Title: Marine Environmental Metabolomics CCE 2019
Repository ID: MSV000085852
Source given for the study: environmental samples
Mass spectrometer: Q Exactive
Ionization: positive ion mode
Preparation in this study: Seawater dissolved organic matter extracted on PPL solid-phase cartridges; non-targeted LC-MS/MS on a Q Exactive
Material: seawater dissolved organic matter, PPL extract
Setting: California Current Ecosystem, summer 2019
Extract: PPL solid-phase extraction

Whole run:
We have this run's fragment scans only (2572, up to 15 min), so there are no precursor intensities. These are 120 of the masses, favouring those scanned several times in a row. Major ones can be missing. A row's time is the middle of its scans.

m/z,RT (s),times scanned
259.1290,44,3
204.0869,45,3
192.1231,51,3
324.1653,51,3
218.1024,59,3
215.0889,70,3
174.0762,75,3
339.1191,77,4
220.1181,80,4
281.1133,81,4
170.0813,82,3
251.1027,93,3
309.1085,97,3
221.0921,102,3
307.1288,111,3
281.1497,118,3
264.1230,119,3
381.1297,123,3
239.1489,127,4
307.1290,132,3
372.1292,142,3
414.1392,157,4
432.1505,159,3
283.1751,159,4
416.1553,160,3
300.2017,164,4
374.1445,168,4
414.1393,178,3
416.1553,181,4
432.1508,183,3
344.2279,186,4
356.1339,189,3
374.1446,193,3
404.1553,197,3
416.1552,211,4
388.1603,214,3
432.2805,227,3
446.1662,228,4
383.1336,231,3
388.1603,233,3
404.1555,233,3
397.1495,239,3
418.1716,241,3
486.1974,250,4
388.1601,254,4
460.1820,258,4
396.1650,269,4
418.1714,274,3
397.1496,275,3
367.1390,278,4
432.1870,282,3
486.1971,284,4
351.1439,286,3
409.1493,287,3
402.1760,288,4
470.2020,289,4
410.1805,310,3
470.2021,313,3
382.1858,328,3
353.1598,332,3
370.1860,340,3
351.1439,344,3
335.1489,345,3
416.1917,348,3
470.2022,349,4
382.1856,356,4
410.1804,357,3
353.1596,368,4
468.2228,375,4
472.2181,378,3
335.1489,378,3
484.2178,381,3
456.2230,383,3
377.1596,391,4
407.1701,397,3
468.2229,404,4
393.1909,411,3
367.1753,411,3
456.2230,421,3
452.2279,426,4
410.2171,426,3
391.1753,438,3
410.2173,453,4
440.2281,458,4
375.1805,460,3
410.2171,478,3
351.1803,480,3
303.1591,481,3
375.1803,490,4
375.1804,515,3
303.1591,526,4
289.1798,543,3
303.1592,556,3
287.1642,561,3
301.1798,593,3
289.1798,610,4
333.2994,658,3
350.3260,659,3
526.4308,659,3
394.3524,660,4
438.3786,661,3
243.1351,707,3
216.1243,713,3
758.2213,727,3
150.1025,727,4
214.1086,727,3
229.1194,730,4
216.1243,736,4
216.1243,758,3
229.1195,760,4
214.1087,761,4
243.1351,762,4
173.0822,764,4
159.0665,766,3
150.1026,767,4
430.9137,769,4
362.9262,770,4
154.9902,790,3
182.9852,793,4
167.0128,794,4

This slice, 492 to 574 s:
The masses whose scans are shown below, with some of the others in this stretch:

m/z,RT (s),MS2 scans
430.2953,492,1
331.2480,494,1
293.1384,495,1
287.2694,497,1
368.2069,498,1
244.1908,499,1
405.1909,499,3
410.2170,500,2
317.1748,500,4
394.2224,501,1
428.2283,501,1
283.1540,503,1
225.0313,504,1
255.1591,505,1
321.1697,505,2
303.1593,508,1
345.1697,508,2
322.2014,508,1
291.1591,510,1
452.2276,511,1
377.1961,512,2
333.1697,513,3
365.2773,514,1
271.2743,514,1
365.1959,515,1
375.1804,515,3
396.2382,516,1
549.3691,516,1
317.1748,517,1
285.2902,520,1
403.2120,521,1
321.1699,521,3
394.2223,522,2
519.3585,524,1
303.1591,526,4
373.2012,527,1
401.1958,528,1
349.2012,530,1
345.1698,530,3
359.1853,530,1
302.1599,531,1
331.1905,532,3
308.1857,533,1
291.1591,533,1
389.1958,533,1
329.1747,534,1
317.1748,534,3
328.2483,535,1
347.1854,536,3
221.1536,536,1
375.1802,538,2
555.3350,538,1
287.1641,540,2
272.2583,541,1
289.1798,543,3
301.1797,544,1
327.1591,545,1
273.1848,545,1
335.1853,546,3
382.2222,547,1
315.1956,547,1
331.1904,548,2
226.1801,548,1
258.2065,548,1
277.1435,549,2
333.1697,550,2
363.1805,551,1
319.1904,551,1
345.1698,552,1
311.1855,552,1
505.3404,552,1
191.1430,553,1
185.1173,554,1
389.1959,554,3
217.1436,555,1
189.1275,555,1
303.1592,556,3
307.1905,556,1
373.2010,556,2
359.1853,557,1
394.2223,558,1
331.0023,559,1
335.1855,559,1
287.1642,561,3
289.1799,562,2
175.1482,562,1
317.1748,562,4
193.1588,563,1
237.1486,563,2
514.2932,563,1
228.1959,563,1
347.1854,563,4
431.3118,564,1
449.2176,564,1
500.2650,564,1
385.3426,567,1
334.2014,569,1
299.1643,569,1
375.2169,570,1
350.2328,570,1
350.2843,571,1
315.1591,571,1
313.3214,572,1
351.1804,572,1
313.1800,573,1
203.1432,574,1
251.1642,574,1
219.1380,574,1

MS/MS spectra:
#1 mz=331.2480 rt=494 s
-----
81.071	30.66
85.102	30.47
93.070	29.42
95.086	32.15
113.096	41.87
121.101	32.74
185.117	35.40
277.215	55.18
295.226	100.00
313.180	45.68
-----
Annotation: Low-mass fragments fit 121.101 C9H13+, 113.096 C7H13O+, 95.086 C7H11+, 93.070 C7H9+, 85.102 C6H13+, 81.071 C6H9+.

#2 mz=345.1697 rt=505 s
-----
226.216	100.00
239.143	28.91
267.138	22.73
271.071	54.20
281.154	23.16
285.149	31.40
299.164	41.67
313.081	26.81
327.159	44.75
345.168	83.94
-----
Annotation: Precursor loses H2O to 327.159, CH2O2 to 299.164, C2H4O2 to 285.149, CH2O2 + H2O to 281.154.

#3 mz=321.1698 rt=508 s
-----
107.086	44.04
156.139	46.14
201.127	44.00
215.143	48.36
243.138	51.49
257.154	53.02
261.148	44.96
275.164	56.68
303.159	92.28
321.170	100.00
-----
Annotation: Likely formula C18H24O5 ([M+H]+, ion C18H25O5+). Confidence 0.89.
Annotated peaks: 321.170 C18H25O5+ precursor; 303.159 C18H23O4+ (loss of H2O); 275.164 C17H23O3+ (loss of CH2O2); 257.154 C17H21O2+ (loss of CH2O2 + H2O); 243.138 C16H19O2+ (loss of C2H6O3); 215.143 C15H19O+ (loss of C3H6O4); 201.127 C14H17O+ (loss of C4H8O4); 107.086 C8H11+

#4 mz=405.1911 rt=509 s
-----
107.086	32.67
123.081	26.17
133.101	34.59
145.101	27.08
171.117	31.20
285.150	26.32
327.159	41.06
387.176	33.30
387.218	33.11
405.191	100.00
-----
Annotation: Likely formula C22H28O7 ([M+H]+, ion C22H29O7+). Confidence 0.83.
Annotated peaks: 405.191 C22H29O7+ precursor; 327.159 C20H23O4+ (loss of C2H6O3); 285.150 C18H21O3+ (loss of C4H8O4); 171.117 C13H15+; 133.101 C10H13+; 123.081 C8H11O+; 107.086 C8H11+

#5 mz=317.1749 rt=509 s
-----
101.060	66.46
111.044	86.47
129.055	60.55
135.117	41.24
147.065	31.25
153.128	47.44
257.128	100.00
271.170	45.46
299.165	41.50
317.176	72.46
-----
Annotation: Composition C19H25O4+; not identified further. Confidence 0.99.
Annotated peaks: 317.176 C19H25O4+ precursor; 299.165 C19H23O3+ (loss of H2O); 271.170 C18H23O2+ (loss of CH2O2); 153.128 C10H17O+ (loss of C9H8O3); 147.065 C6H11O4+ (loss of C13H14); 135.117 C10H15+ (loss of C9H10O4); 129.055 C6H9O3+ (loss of C13H16O); 111.044 C6H7O2+; 101.060 C5H9O2+

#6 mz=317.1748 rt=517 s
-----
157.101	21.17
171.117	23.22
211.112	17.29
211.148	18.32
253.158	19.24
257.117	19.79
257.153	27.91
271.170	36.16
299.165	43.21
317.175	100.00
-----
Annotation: Likely formula C19H24O4 ([M+H]+, ion C19H25O4+). Confidence 0.74.
Annotated peaks: 317.175 C19H25O4+ precursor; 299.165 C19H23O3+ (loss of H2O); 271.170 C18H23O2+ (loss of CH2O2); 257.117 C16H17O3+ (loss of C3H8O); 211.148 C16H19+ (loss of C3H6O4); 211.112 C15H15O+ (loss of C4H10O3); 171.117 C13H15+ (loss of C6H10O4)

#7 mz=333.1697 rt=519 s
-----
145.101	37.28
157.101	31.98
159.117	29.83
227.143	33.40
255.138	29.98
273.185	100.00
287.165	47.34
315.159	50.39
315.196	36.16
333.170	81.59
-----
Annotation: Composition C19H25O5+; not identified further. A better scan would help confirm this. Confidence 0.97.
Annotated peaks: 333.170 C19H25O5+ precursor; 315.159 C19H23O4+ (loss of H2O); 287.165 C18H23O3+ (loss of CH2O2); 255.138 C17H19O2+ (loss of C2H6O3); 227.143 C16H19O+ (loss of C3H6O4); 159.117 C12H15+ (loss of C7H10O5)

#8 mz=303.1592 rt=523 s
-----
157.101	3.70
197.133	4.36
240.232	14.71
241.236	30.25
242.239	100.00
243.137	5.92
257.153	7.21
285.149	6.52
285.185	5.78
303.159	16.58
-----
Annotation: Composition C18H23O4+; not identified further. Some main peaks are unassigned, so the spectrum may be mixed.

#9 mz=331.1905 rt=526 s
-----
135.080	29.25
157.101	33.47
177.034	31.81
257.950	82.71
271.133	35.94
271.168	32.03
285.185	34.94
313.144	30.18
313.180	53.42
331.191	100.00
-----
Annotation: Composition C20H27O4+; not identified further. Confidence 1.00.
Annotated peaks: 331.191 C20H27O4+ precursor; 313.180 C20H25O3+ (loss of H2O); 285.185 C19H25O2+ (loss of CH2O2); 271.133 C17H19O3+ (loss of C3H8O); 135.080 C9H11O+ (loss of C11H16O3)

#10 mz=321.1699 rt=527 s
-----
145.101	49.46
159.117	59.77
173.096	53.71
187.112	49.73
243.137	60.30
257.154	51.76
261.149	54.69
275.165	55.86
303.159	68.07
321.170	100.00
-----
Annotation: Likely formula C18H24O5 ([M+H]+, ion C18H25O5+). Confidence 0.87.
Annotated peaks: 321.170 C18H25O5+ precursor; 303.159 C18H23O4+ (loss of H2O); 275.165 C17H23O3+ (loss of CH2O2); 261.149 C16H21O3+ (loss of C2H4O2); 257.154 C17H21O2+ (loss of CH2O2 + H2O); 187.112 C13H15O+ (loss of C5H10O4); 159.117 C12H15+ (loss of C6H10O5)

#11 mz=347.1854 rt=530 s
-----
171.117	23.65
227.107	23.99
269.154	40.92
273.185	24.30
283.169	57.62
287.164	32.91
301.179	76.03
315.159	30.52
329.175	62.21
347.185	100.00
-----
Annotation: Composition C20H27O5+; not identified further. Confidence 1.00.
Annotated peaks: 347.185 C20H27O5+ precursor; 329.175 C20H25O4+ (loss of H2O); 287.164 C18H23O3+ (loss of C2H4O2); 283.169 C19H23O2+ (loss of CH2O2 + H2O); 273.185 C18H25O2+ (loss of C2H2O3); 269.154 C18H21O2+ (loss of C2H6O3); 227.107 C15H15O2+ (loss of C5H12O3); 171.117 C13H15+ (loss of C7H12O5)

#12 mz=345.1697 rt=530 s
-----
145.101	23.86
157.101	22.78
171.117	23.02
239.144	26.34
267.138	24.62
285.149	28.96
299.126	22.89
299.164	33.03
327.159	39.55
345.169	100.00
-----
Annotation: Composition C20H25O5+; not identified further. Confidence 1.00.
Annotated peaks: 345.169 C20H25O5+ precursor; 285.149 C18H21O3+ (loss of C2H4O2); 267.138 C18H19O2+ (loss of C2H6O3); 239.144 C17H19O+ (loss of C3H6O4); 171.117 C13H15+ (loss of C7H10O5)

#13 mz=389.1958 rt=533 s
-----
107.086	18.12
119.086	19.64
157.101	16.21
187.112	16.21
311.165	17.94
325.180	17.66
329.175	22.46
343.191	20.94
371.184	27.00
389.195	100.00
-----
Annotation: Composition C22H29O6+; not identified further. Confidence 1.00.
Annotated peaks: 389.195 C22H29O6+ precursor; 343.191 C21H27O4+ (loss of CH2O2); 329.175 C20H25O4+ (loss of C2H4O2); 325.180 C21H25O3+ (loss of CH2O2 + H2O); 311.165 C20H23O3+ (loss of C2H6O3); 187.112 C13H15O+; 119.086 C9H11+; 107.086 C8H11+

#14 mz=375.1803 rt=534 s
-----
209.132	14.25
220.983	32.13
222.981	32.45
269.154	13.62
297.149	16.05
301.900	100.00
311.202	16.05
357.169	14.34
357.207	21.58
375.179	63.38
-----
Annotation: Not annotated.

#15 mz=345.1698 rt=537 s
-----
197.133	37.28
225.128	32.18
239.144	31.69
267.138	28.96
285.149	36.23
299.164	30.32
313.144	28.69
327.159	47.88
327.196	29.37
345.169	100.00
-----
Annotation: Composition C20H25O5+; not identified further. Confidence 1.00.
Annotated peaks: 345.169 C20H25O5+ precursor; 313.144 C19H21O4+ (loss of CH4O); 299.164 C19H23O3+ (loss of CH2O2); 285.149 C18H21O3+ (loss of C2H4O2); 267.138 C18H19O2+ (loss of C2H6O3); 239.144 C17H19O+ (loss of C3H6O4); 225.128 C16H17O+ (loss of C4H8O4); 197.133 C15H17+ (loss of C5H8O5)
Candidates for C20H24O5 [M+H]+, with the chance of each: C=C1CC23CC1CCC2C12CC4OC4C(C)(C(=O)O1)C2C3C(=O)OC (19%); C=C1CC23CC1CCC2C12OC1C1CC(C)(C(=O)O1)C2C3C(=O)OC (7%); C=C(C)C12CCC(C)C3(CC(c4ccoc4)OC3=O)C1CCC(=O)O2 (5%); other (69%)

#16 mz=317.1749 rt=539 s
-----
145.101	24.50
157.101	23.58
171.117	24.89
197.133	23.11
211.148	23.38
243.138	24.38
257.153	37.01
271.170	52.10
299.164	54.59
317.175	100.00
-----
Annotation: Likely formula C19H24O4 ([M+H]+, ion C19H25O4+). Confidence 0.74.
Annotated peaks: 317.175 C19H25O4+ precursor; 299.164 C19H23O3+ (loss of H2O); 271.170 C18H23O2+ (loss of CH2O2); 211.148 C16H19+ (loss of C3H6O4); 197.133 C15H17+ (loss of C4H8O4); 171.117 C13H15+ (loss of C6H10O4)

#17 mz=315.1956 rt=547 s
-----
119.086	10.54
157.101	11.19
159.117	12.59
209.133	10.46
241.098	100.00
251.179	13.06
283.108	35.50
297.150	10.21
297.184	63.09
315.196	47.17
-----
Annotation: Composition C20H27O3+; not identified further.

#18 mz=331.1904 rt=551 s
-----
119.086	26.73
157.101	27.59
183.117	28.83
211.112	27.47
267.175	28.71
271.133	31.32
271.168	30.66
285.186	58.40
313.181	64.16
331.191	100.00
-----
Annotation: Composition C20H27O4+; not identified further. Confidence 1.00.
Annotated peaks: 331.191 C20H27O4+ precursor; 313.181 C20H25O3+ (loss of H2O); 285.186 C19H25O2+ (loss of CH2O2); 271.133 C17H19O3+ (loss of C3H8O); 267.175 C19H23O+ (loss of CH2O2 + H2O); 211.112 C15H15O+ (loss of C5H12O3); 183.117 C14H15+ (loss of C6H12O4); 119.086 C9H11+

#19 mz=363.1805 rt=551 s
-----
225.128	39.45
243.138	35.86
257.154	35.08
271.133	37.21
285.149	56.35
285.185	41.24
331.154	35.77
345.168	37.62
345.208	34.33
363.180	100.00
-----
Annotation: Likely formula C20H26O6 ([M+H]+, ion C20H27O6+). Confidence 0.86.
Annotated peaks: 363.180 C20H27O6+ precursor; 331.154 C19H23O5+ (loss of CH4O); 285.185 C19H25O2+ (loss of CH2O4); 285.149 C18H21O3+ (loss of C2H6O3); 271.133 C17H19O3+ (loss of C3H8O3); 257.154 C17H21O2+ (loss of C3H6O4); 243.138 C16H19O2+ (loss of C4H8O4); 225.128 C16H17O+ (loss of C4H10O5)

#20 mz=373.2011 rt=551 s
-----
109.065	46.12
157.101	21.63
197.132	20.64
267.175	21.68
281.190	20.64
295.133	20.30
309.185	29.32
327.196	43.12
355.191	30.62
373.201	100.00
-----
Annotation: Composition C22H29O5+; not identified further. Confidence 1.00.
Annotated peaks: 373.201 C22H29O5+ precursor; 355.191 C22H27O4+ (loss of H2O); 327.196 C21H27O3+ (loss of CH2O2); 309.185 C21H25O2+ (loss of CH2O2 + H2O); 267.175 C19H23O+ (loss of C3H6O4); 197.132 C15H17+ (loss of C7H12O5); 109.065 C7H9O+

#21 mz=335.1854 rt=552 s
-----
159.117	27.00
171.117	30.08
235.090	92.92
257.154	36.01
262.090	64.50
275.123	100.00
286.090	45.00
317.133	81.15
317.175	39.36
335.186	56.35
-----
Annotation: Tentative composition C19H27O5+. Confidence 0.75.
Annotated peaks: 335.186 C19H27O5+ precursor; 317.175 C19H25O4+ (loss of H2O); 257.154 C17H21O2+ (loss of C2H6O3); 171.117 C13H15+ (loss of C6H12O5); 159.117 C12H15+ (loss of C7H12O5)

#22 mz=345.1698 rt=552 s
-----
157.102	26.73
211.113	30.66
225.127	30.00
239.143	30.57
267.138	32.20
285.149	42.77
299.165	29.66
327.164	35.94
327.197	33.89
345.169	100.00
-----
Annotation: Composition C20H25O5+; not identified further. Confidence 1.00.
Annotated peaks: 345.169 C20H25O5+ precursor; 299.165 C19H23O3+ (loss of CH2O2); 285.149 C18H21O3+ (loss of C2H4O2); 267.138 C18H19O2+ (loss of C2H6O3); 239.143 C17H19O+ (loss of C3H6O4); 211.113 C15H15O+ (loss of C5H10O4)

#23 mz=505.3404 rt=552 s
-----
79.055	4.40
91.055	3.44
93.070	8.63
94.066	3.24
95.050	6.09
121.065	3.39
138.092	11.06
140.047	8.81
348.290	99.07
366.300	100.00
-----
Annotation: Low-mass fragments fit 138.092 C8H12NO+, 95.050 C6H7O+, 93.070 C7H9+.

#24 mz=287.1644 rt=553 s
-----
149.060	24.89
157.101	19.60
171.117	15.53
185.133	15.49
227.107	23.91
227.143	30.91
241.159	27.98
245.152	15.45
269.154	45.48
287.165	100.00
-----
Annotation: Composition C18H23O3+; not identified further. Confidence 1.00.
Annotated peaks: 287.165 C18H23O3+ precursor; 269.154 C18H21O2+ (loss of H2O); 241.159 C17H21O+ (loss of CH2O2); 227.143 C16H19O+ (loss of C2H4O2); 227.107 C15H15O2+ (loss of C3H8O); 185.133 C14H17+ (loss of C4H6O3); 171.117 C13H15+ (loss of C5H8O3); 149.060 C9H9O2+ (loss of C9H14O)

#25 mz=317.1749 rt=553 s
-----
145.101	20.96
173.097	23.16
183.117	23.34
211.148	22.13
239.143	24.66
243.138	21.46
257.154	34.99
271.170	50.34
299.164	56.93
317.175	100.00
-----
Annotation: Composition C19H25O4+; not identified further. Confidence 1.00.
Annotated peaks: 317.175 C19H25O4+ precursor; 299.164 C19H23O3+ (loss of H2O); 271.170 C18H23O2+ (loss of CH2O2); 257.154 C17H21O2+ (loss of C2H4O2); 243.138 C16H19O2+ (loss of C3H6O2); 183.117 C14H15+ (loss of C5H10O4)

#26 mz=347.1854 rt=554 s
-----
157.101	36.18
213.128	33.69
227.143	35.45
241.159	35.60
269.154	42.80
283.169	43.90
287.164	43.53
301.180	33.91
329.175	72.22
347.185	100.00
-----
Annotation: Composition C20H27O5+; not identified further. Confidence 1.00.
Annotated peaks: 347.185 C20H27O5+ precursor; 329.175 C20H25O4+ (loss of H2O); 301.180 C19H25O3+ (loss of CH2O2); 287.164 C18H23O3+ (loss of C2H4O2); 283.169 C19H23O2+ (loss of CH2O2 + H2O); 269.154 C18H21O2+ (loss of C2H6O3); 241.159 C17H21O+ (loss of C3H6O4); 227.143 C16H19O+ (loss of C4H8O4); 213.128 C15H17O+ (loss of C5H10O4)

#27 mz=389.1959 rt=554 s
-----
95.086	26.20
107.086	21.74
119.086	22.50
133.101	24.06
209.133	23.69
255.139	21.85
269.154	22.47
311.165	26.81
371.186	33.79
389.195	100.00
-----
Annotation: Composition C22H29O6+; not identified further. Confidence 1.00.
Annotated peaks: 389.195 C22H29O6+ precursor; 371.186 C22H27O5+ (loss of H2O); 311.165 C20H23O3+ (loss of C2H6O3); 269.154 C18H21O2+ (loss of C4H8O4); 255.139 C17H19O2+ (loss of C5H10O4); 209.133 C16H17+ (loss of C6H12O6); 133.101 C10H13+; 119.086 C9H11+; 107.086 C8H11+; 95.086 C7H11+

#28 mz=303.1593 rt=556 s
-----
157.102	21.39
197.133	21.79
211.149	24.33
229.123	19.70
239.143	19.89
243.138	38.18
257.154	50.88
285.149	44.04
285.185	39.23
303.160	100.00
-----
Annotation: Composition C18H23O4+; not identified further. Confidence 1.00.
Annotated peaks: 303.160 C18H23O4+ precursor; 285.149 C18H21O3+ (loss of H2O); 257.154 C17H21O2+ (loss of CH2O2); 243.138 C16H19O2+ (loss of C2H4O2); 239.143 C17H19O+ (loss of CH2O2 + H2O); 229.123 C15H17O2+ (loss of C3H6O2); 211.149 C16H19+ (loss of C2H4O4); 197.133 C15H17+ (loss of C3H6O4)

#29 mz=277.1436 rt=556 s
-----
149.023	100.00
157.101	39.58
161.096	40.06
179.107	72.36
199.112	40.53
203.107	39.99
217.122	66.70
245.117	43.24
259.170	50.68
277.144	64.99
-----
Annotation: Composition C16H21O4+; not identified further. Confidence 0.99.
Annotated peaks: 277.144 C16H21O4+ precursor; 217.122 C14H17O2+ (loss of C2H4O2); 203.107 C13H15O2+ (loss of C3H6O2); 199.112 C14H15O+ (loss of C2H6O3); 179.107 C11H15O2+ (loss of C5H6O2); 161.096 C11H13O+ (loss of C5H8O3); 149.023 C8H5O3+ (loss of C8H16O)

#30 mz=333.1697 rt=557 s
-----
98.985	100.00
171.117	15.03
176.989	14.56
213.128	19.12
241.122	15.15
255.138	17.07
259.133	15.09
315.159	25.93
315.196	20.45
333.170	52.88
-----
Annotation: Composition C19H25O5+; not identified further. A better scan would help confirm this. Confidence 0.98.
Annotated peaks: 333.170 C19H25O5+ precursor; 315.159 C19H23O4+ (loss of H2O); 255.138 C17H19O2+ (loss of C2H6O3); 241.122 C16H17O2+ (loss of C3H8O3); 213.128 C15H17O+ (loss of C4H8O4); 171.117 C13H15+ (loss of C6H10O5)

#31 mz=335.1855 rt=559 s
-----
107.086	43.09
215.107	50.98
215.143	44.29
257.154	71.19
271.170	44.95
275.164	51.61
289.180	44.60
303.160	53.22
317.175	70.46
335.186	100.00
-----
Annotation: Composition C19H27O5+; not identified further. Confidence 1.00.
Annotated peaks: 335.186 C19H27O5+ precursor; 317.175 C19H25O4+ (loss of H2O); 303.160 C18H23O4+ (loss of CH4O); 289.180 C18H25O3+ (loss of CH2O2); 275.164 C17H23O3+ (loss of C2H4O2); 271.170 C18H23O2+ (loss of CH2O2 + H2O); 257.154 C17H21O2+ (loss of C2H6O3); 215.143 C15H19O+ (loss of C4H8O4); 215.107 C14H15O2+ (loss of C5H12O3); 107.086 C8H11+

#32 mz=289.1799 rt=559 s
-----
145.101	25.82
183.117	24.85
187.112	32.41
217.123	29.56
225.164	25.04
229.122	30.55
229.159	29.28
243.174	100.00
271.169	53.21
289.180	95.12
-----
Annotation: Composition C18H25O3+; not identified further. Confidence 1.00.
Annotated peaks: 289.180 C18H25O3+ precursor; 271.169 C18H23O2+ (loss of H2O); 243.174 C17H23O+ (loss of CH2O2); 229.159 C16H21O+ (loss of C2H4O2); 229.122 C15H17O2+ (loss of C3H8O); 225.164 C17H21+ (loss of CH2O2 + H2O); 217.123 C14H17O2+ (loss of C4H8O); 187.112 C13H15O+ (loss of C5H10O2); 183.117 C14H15+ (loss of C4H10O3)

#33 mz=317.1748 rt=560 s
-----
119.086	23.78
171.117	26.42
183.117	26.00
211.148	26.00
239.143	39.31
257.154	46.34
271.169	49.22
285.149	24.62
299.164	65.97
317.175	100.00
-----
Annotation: Composition C19H25O4+; not identified further. Confidence 1.00.
Annotated peaks: 317.175 C19H25O4+ precursor; 299.164 C19H23O3+ (loss of H2O); 285.149 C18H21O3+ (loss of CH4O); 271.169 C18H23O2+ (loss of CH2O2); 257.154 C17H21O2+ (loss of C2H4O2); 211.148 C16H19+ (loss of C3H6O4); 183.117 C14H15+ (loss of C5H10O4); 171.117 C13H15+ (loss of C6H10O4); 119.086 C9H11+ (loss of C10H14O4)

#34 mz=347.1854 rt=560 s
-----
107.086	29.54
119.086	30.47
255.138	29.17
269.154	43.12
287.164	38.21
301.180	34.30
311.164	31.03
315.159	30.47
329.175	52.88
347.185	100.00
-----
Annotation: Composition C20H27O5+; not identified further. Confidence 1.00.
Annotated peaks: 347.185 C20H27O5+ precursor; 329.175 C20H25O4+ (loss of H2O); 311.164 C20H23O3+ (loss of 2 H2O); 301.180 C19H25O3+ (loss of CH2O2); 287.164 C18H23O3+ (loss of C2H4O2); 269.154 C18H21O2+ (loss of C2H6O3); 119.086 C9H11+; 107.086 C8H11+

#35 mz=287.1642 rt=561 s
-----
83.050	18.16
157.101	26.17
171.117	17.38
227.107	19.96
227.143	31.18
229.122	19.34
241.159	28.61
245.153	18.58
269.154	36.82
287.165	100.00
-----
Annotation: Composition C18H23O3+; not identified further. Confidence 1.00.
Annotated peaks: 287.165 C18H23O3+ precursor; 269.154 C18H21O2+ (loss of H2O); 241.159 C17H21O+ (loss of CH2O2); 229.122 C15H17O2+ (loss of C3H6O); 227.143 C16H19O+ (loss of C2H4O2); 227.107 C15H15O2+ (loss of C3H8O); 171.117 C13H15+ (loss of C5H8O3); 83.050 C5H7O+

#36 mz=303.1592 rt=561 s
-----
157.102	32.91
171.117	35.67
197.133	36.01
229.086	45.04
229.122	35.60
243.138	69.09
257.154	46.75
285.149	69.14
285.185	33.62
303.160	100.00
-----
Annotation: Composition C18H23O4+; not identified further. Confidence 1.00.
Annotated peaks: 303.160 C18H23O4+ precursor; 285.149 C18H21O3+ (loss of H2O); 257.154 C17H21O2+ (loss of CH2O2); 229.122 C15H17O2+ (loss of C3H6O2); 229.086 C14H13O3+ (loss of C4H10O); 197.133 C15H17+ (loss of C3H6O4); 171.117 C13H15+ (loss of C5H8O4)

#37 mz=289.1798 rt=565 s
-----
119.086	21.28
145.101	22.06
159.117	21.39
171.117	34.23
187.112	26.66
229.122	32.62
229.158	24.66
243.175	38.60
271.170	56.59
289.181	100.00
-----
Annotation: Composition C18H25O3+; not identified further. Confidence 0.98.
Annotated peaks: 289.181 C18H25O3+ precursor; 271.170 C18H23O2+ (loss of H2O); 243.175 C17H23O+ (loss of CH2O2); 229.122 C15H17O2+ (loss of C3H8O); 187.112 C13H15O+ (loss of C5H10O2); 171.117 C13H15+ (loss of C5H10O3); 159.117 C12H15+ (loss of C6H10O3); 119.086 C9H11+ (loss of C9H14O3)

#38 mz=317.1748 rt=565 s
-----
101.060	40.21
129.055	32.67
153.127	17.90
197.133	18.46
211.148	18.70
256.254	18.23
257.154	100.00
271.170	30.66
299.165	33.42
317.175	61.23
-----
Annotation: Composition C19H25O4+; not identified further. Confidence 0.99.
Annotated peaks: 317.175 C19H25O4+ precursor; 299.165 C19H23O3+ (loss of H2O); 271.170 C18H23O2+ (loss of CH2O2); 257.154 C17H21O2+ (loss of C2H4O2); 211.148 C16H19+ (loss of C3H6O4); 197.133 C15H17+ (loss of C4H8O4); 153.127 C10H17O+ (loss of C9H8O3); 129.055 C6H9O3+ (loss of C13H16O); 101.060 C5H9O2+

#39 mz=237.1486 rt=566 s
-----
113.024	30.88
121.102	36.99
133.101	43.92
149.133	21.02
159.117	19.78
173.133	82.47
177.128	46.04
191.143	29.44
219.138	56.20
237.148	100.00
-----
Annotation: Level 3: related to the [M+H]+ ion of parthenolide, C=C1C(=O)OC2C1CCC(C)=CCCC1(C)OC21, with -C (-12.0000 Da). So [M+H]+ of C14H20O3. The formula is firmer than the structure.
Annotated peaks: 237.148 C14H21O3+ precursor; 219.138 C14H19O2+ (loss of H2O); 191.143 C13H19O+ (loss of CH2O2); 177.128 C12H17O+ (loss of C2H4O2); 173.133 C13H17+ (loss of CH2O2 + H2O); 159.117 C12H15+ (loss of C2H6O3); 149.133 C11H17+ (loss of C3H4O3); 133.101 C10H13+ (loss of C4H8O3); 121.102 C9H13+ (loss of C5H8O3)

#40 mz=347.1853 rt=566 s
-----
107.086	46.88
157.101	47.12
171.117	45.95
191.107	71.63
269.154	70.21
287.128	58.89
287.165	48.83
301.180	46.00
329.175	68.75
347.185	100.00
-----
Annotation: Composition C20H27O5+; not identified further. Confidence 1.00.
Annotated peaks: 347.185 C20H27O5+ precursor; 329.175 C20H25O4+ (loss of H2O); 287.165 C18H23O3+ (loss of C2H4O2); 287.128 C17H19O4+ (loss of C3H8O); 269.154 C18H21O2+ (loss of C2H6O3); 191.107 C12H15O2+ (loss of C8H12O3); 171.117 C13H15+ (loss of C7H12O5); 107.086 C8H11+

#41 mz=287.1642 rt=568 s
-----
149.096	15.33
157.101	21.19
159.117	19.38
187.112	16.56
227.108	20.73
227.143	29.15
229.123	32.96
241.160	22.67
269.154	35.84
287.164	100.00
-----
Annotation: Composition C18H23O3+; not identified further. Confidence 1.00.
Annotated peaks: 287.164 C18H23O3+ precursor; 269.154 C18H21O2+ (loss of H2O); 241.160 C17H21O+ (loss of CH2O2); 229.123 C15H17O2+ (loss of C3H6O); 227.143 C16H19O+ (loss of C2H4O2); 227.108 C15H15O2+ (loss of C3H8O); 187.112 C13H15O+ (loss of C5H8O2); 159.117 C12H15+ (loss of C6H8O3); 149.096 C10H13O+ (loss of C8H10O2)

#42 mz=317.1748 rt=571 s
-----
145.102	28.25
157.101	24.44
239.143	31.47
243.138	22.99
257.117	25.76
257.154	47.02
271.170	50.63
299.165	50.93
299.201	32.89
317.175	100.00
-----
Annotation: Composition C19H25O4+; not identified further. Confidence 1.00.
Annotated peaks: 317.175 C19H25O4+ precursor; 299.165 C19H23O3+ (loss of H2O); 271.170 C18H23O2+ (loss of CH2O2); 257.154 C17H21O2+ (loss of C2H4O2); 243.138 C16H19O2+ (loss of C3H6O2)

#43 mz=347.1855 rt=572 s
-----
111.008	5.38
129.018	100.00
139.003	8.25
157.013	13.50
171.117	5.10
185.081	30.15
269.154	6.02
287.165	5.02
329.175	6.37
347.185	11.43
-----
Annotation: Composition C20H27O5+; not identified further. Confidence 0.99.
Annotated peaks: 347.185 C20H27O5+ precursor; 329.175 C20H25O4+ (loss of H2O); 287.165 C18H23O3+ (loss of C2H4O2); 269.154 C18H21O2+ (loss of C2H6O3); 185.081 C9H13O4+ (loss of C11H14O); 171.117 C13H15+ (loss of C7H12O5); 157.013 C6H5O5+ (loss of C14H22); 129.018 C5H5O4+; 111.008 C5H3O3+

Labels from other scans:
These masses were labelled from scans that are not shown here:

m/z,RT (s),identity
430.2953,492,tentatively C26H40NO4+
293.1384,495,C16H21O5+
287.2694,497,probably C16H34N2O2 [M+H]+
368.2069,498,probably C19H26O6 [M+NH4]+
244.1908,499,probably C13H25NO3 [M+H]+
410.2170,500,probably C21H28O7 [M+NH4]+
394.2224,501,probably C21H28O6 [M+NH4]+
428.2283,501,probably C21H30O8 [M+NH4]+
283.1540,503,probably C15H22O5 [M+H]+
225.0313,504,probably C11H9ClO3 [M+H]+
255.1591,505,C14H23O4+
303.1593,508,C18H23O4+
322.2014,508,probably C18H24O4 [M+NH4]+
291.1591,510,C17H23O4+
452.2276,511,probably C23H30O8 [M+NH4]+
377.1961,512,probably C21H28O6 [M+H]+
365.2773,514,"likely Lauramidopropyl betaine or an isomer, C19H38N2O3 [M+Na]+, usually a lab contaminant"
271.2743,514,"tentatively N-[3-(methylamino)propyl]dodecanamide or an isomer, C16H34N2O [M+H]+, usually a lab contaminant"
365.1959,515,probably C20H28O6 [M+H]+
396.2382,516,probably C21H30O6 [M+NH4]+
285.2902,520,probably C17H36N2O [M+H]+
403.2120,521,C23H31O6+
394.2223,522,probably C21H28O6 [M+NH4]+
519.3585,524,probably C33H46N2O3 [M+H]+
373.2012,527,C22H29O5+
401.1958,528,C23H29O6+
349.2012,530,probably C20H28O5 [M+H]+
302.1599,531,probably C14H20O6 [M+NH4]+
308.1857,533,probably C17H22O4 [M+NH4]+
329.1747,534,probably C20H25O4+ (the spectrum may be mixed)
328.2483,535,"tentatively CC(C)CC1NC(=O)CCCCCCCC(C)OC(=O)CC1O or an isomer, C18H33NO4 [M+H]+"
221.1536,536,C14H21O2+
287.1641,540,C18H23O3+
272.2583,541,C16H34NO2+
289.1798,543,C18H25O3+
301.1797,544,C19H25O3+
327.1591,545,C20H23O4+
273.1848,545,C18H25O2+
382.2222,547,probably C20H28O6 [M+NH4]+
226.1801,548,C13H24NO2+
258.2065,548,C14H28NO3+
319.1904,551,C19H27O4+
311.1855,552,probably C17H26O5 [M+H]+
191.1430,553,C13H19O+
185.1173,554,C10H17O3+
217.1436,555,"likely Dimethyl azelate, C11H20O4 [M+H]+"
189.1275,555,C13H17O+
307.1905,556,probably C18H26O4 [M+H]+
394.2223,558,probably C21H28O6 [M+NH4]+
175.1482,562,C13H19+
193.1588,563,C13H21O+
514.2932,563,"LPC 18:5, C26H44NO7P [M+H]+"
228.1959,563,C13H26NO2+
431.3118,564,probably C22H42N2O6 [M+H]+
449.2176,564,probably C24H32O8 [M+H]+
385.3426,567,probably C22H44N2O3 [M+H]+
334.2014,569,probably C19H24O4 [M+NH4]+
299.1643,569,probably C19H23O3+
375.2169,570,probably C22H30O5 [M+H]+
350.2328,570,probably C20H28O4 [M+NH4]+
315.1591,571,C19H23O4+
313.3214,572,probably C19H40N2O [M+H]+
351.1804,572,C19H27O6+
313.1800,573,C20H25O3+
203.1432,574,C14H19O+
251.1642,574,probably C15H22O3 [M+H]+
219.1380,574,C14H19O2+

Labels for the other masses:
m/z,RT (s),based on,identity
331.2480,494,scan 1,not assigned
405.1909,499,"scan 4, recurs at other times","probably C22H28O7 [M+H]+ (perhaps background, or a peak's tail)"
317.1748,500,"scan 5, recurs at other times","C19H25O4+ (perhaps background, or a peak's tail)"
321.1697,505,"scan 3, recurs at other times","probably C18H24O5 [M+H]+ (perhaps background, or a peak's tail)"
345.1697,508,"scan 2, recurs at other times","not assigned (perhaps background, or a peak's tail)"
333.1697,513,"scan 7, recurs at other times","probably C19H25O5+ (perhaps background, or a peak's tail)"
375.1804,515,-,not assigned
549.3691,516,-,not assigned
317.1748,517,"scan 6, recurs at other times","probably C19H24O4 [M+H]+ (perhaps background, or a peak's tail)"
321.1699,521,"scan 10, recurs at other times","probably C18H24O5 [M+H]+ (perhaps background, or a peak's tail)"
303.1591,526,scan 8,probably C18H23O4+ (the spectrum may be mixed)
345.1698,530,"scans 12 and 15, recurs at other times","C20H25O5+ (perhaps background, or a peak's tail)"
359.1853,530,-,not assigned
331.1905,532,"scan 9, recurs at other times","C20H27O4+ (perhaps background, or a peak's tail)"
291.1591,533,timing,probably [M+H]+ of the molecule that gives 308.1857 (C17H22O4)
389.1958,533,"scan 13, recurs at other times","C22H29O6+ (perhaps background, or a peak's tail)"
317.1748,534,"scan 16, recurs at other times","probably C19H24O4 [M+H]+ (perhaps background, or a peak's tail)"
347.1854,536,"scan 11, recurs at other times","C20H27O5+ (perhaps background, or a peak's tail)"
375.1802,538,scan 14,not assigned
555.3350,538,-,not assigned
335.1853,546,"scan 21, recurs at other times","tentatively C19H27O5+ (perhaps background, or a peak's tail)"
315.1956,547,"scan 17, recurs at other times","probably C20H27O3+ (perhaps background, or a peak's tail)"
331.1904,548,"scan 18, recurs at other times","C20H27O4+ (perhaps background, or a peak's tail)"
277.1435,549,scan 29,C16H21O4+
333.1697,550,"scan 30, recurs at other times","probably C19H25O5+ (perhaps background, or a peak's tail)"
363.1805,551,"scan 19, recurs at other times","probably C20H26O6 [M+H]+ (perhaps background, or a peak's tail)"
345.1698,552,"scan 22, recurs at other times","C20H25O5+ (perhaps background, or a peak's tail)"
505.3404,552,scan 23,not assigned
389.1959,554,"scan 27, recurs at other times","C22H29O6+ (perhaps background, or a peak's tail)"
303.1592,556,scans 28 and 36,C18H23O4+
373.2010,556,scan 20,C22H29O5+
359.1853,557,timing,probably [M+H-H2O]+ of the molecule that gives 394.2223 (C21H28O6)
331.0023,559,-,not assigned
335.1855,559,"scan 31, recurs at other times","C19H27O5+ (perhaps background, or a peak's tail)"
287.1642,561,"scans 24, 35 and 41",C18H23O3+
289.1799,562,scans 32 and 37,C18H25O3+
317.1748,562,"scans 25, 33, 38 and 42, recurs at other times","C19H25O4+ (perhaps background, or a peak's tail)"
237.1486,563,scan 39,probably C14H20O3 [M+H]+
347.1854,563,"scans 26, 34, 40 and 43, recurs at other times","C20H27O5+ (perhaps background, or a peak's tail)"
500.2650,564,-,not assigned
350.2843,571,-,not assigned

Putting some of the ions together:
- At 533 s, 2 masses probably come from one molecule, C17H22O4: 308.1857 [M+NH4]+ and 291.1591 [M+H]+.
- At 558 s, 2 masses probably come from one molecule, C21H28O6: 394.2223 [M+NH4]+ and 359.1853 [M+H-H2O]+.